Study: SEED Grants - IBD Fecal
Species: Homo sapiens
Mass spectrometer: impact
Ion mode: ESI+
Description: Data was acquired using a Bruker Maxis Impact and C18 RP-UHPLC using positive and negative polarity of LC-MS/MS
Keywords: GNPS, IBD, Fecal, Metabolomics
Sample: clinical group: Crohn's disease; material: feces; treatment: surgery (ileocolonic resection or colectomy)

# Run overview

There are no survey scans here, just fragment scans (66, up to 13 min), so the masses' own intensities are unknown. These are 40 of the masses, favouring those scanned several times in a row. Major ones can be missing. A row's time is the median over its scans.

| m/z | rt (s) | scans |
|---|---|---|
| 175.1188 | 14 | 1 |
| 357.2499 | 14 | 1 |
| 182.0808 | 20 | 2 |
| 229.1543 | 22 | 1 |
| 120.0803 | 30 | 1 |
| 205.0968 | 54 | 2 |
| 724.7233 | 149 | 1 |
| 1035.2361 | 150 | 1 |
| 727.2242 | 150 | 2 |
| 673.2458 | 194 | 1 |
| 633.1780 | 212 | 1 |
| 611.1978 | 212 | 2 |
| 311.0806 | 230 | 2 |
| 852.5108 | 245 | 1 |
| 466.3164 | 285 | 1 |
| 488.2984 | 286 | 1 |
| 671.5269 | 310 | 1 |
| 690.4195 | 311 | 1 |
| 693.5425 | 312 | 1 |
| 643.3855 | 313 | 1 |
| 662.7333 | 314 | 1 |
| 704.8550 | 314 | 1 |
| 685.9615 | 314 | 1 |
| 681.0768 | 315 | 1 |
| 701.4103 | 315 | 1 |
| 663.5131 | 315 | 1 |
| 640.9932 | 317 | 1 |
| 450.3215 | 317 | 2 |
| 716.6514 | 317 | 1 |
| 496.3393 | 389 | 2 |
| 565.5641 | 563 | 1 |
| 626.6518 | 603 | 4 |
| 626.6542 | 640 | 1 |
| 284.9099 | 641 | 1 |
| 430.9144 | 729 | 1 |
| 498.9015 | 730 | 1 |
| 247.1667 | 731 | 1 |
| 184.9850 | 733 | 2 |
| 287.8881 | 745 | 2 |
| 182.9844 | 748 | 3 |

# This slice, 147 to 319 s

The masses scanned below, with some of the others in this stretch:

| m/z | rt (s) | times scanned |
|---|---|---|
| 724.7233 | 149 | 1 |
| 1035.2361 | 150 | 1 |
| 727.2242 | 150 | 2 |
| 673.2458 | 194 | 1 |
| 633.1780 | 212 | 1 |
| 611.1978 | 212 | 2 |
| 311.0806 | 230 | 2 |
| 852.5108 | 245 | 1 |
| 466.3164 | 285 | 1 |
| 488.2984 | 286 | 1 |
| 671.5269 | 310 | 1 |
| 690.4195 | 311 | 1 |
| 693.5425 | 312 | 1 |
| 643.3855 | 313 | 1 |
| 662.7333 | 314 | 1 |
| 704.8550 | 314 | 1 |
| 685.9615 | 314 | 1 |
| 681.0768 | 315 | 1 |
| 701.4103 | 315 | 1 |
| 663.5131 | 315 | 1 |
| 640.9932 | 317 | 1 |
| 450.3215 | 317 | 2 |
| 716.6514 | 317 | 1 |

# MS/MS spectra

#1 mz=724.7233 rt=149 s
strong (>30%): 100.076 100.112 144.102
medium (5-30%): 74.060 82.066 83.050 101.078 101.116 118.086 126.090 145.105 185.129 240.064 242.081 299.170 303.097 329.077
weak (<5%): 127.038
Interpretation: By mass alone: 118.086 C5H12NO2+, 100.112 C6H14N+, 83.050 C5H7O+, 82.066 C5H8N+, 74.060 C3H8NO+. Tentative formulas, best first: C46H94NO4+ 0.21. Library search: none.

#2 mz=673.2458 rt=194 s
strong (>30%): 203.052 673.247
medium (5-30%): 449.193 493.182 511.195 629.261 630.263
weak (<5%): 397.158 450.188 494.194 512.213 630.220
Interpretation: Tentatively CC1(C)OC2CC(=O)OCC23C1CC(=O)C1(C)C3CCC(C)(C(OC2OC(CO)C(O)C(O)C2O)c2ccoc2)C12OC2C(=O)O or a related isomer (C32H42O14, [M+Na]+). Confidence 0.56.
Fragment ions: m/z 203.052 C6H12NaO6+; m/z 397.158 C21H26NaO6+; m/z 493.182 C26H30NaO8+; m/z 673.247 C32H42NaO14+ (precursor)

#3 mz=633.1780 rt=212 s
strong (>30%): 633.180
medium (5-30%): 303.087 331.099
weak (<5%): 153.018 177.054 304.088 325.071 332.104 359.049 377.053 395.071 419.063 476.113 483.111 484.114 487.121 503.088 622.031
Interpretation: Likely Neohesperidin, COc1ccc(C2CC(=O)c3c(O)cc(OC4OC(CO)C(O)C(O)C4OC4OC(C)C(O)C(O)C4O)cc3O2)cc1O or a close isomer (C28H34O15, [M+Na]+). Confidence 0.87. Likely class: Flavonoids.
Chance of each structure for C28H34O15 [M+Na]+: Neohesperidin, COc1ccc(C2CC(=O)c3c(O)cc(OC4OC(CO)C(O)C(O)C4OC4OC(C)C(O)C(O)C4O)cc3O2)cc1O, p=10%; Hesperidin, COc1ccc(C2CC(=O)c3c(O)cc(OC4OC(COC5OC(C)C(O)C(O)C5O)C(O)C(O)C4O)cc3O2)cc1O, p=6%; COc1cc(C2CC(=O)c3c(O)cc(OC4OC(CO)C(O)C(O)C4OC4OC(C)C(O)C(O)C4O)cc3O2)ccc1O, p=6%; COc1ccc(C=CC(=O)c2c(O)cc(OC3OC(CO)C(O)C(O)C3OC3OC(C)C(O)C(O)C3O)cc2O)cc1O, p=6%; Clematin, COc1cc(C2CC(=O)c3c(O)cc(OC4OC(COC5OC(C)C(O)C(O)C5O)C(O)C(O)C4O)cc3O2)ccc1O, p=4%; none of these, p=68%
Fragment ions: m/z 153.018 C7H5O4+; m/z 177.054 C10H9O3+; m/z 303.087 C16H15O6+; m/z 395.071 C19H16NaO8+; m/z 419.063 C19H15O11+; m/z 633.180 C28H34NaO15+ (precursor)

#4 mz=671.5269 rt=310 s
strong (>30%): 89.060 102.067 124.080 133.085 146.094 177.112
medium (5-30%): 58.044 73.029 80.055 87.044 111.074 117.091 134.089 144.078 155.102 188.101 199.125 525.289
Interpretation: By mass alone: 89.060 C4H9O2+, 87.044 C4H7O2+, 73.029 C3H5O2+. No formula scored well. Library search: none.

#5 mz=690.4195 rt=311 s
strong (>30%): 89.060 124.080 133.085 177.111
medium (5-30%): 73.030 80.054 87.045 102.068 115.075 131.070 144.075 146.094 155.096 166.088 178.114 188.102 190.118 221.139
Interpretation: By mass alone: 144.075 C5H10N3O2+, 89.060 C4H9O2+, 87.045 C4H7O2+. No formula scored well. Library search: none.

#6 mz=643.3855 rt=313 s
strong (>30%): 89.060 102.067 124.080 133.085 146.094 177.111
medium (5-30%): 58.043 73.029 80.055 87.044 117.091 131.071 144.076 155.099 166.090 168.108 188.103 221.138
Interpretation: Ion formula probably C30H59O14+. Confidence 0.76.
Fragment ions: m/z 73.029 C3H5O2+; m/z 87.044 C4H7O2+; m/z 89.060 C4H9O2+; m/z 117.091 C6H13O2+; m/z 131.071 C6H11O3+; m/z 133.085 C6H13O3+; m/z 177.111 C8H17O4+; m/z 221.138 C10H21O5+

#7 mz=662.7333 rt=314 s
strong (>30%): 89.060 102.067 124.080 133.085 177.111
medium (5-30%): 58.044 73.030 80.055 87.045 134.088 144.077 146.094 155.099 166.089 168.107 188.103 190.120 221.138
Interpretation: By mass alone: 89.060 C4H9O2+, 87.045 C4H7O2+, 73.030 C3H5O2+. No formula scored well. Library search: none.

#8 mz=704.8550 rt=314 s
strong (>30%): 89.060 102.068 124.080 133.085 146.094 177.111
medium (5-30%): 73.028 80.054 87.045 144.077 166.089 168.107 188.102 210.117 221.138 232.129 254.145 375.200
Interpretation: By mass alone: 89.060 C4H9O2+, 87.045 C4H7O2+, 73.028 C3H5O2+. No formula scored well. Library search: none.

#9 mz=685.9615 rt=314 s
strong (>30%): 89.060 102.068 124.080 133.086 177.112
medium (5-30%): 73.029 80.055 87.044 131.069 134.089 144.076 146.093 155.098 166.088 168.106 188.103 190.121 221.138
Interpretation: By mass alone: 89.060 C4H9O2+, 87.044 C4H7O2+, 73.029 C3H5O2+. No formula scored well. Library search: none.

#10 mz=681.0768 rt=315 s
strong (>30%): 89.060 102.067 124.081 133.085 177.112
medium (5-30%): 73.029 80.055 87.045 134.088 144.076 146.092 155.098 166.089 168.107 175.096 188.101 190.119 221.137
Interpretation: By mass alone: 89.060 C4H9O2+, 87.045 C4H7O2+, 73.029 C3H5O2+. No formula scored well. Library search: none.

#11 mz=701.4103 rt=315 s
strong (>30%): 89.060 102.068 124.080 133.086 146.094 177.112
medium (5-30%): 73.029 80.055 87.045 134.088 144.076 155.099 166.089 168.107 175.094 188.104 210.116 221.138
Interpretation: By mass alone: 89.060 C4H9O2+, 87.045 C4H7O2+, 73.029 C3H5O2+. No formula scored well. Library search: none.

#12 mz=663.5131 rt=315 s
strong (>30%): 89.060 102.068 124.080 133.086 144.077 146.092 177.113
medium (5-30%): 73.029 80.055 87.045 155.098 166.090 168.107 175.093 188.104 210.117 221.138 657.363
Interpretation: By mass alone: 89.060 C4H9O2+, 87.045 C4H7O2+, 73.029 C3H5O2+. No formula scored well. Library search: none.

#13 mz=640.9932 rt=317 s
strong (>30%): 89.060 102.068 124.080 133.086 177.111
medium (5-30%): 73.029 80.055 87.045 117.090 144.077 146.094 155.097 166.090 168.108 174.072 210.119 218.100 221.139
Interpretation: By mass alone: 89.060 C4H9O2+, 87.045 C4H7O2+, 73.029 C3H5O2+. No formula scored well. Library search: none.

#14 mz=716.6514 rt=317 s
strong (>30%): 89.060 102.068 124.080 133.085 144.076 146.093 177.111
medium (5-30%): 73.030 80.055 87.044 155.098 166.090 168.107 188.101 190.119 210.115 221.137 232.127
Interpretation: By mass alone: 89.060 C4H9O2+, 87.044 C4H7O2+, 73.030 C3H5O2+. No formula scored well. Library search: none.

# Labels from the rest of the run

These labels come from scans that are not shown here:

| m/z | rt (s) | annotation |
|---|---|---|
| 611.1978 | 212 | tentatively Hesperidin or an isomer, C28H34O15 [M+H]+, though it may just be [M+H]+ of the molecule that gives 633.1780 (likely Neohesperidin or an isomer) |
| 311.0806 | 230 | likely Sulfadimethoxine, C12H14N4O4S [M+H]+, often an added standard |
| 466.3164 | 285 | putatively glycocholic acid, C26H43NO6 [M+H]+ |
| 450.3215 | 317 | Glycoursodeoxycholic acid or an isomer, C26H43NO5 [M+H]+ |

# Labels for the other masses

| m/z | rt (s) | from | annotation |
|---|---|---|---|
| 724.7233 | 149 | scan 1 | no label |
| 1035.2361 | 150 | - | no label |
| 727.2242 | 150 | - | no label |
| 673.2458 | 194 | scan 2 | tentatively CC1(C)OC2CC(=O)OCC23C1CC(=O)C1(C)C3CCC(C)(C(OC2OC(CO)C(O)C(O)C2O)c2ccoc2)C12OC2C(=O)O or an isomer, C32H42O14 [M+Na]+ |
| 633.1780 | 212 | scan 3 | likely Neohesperidin or an isomer, C28H34O15 [M+Na]+ |
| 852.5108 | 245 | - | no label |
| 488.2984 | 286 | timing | probably [M+Na]+ of the molecule that gives 466.3164 (putatively glycocholic acid) |
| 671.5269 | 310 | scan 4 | no label |
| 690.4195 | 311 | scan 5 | no label |
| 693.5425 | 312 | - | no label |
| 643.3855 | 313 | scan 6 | tentatively C30H59O14+ |
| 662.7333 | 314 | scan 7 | no label |
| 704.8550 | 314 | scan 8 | no label |
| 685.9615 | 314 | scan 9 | no label |
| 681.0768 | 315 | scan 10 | no label |
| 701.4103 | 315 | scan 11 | no label |
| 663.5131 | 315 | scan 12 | no label |
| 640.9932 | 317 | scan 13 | no label |
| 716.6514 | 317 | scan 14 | no label |

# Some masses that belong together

- At 285 s, 2 masses probably come from one molecule, putatively glycocholic acid (C26H43NO6): 466.3164 [M+H]+ and 488.2984 [M+Na]+.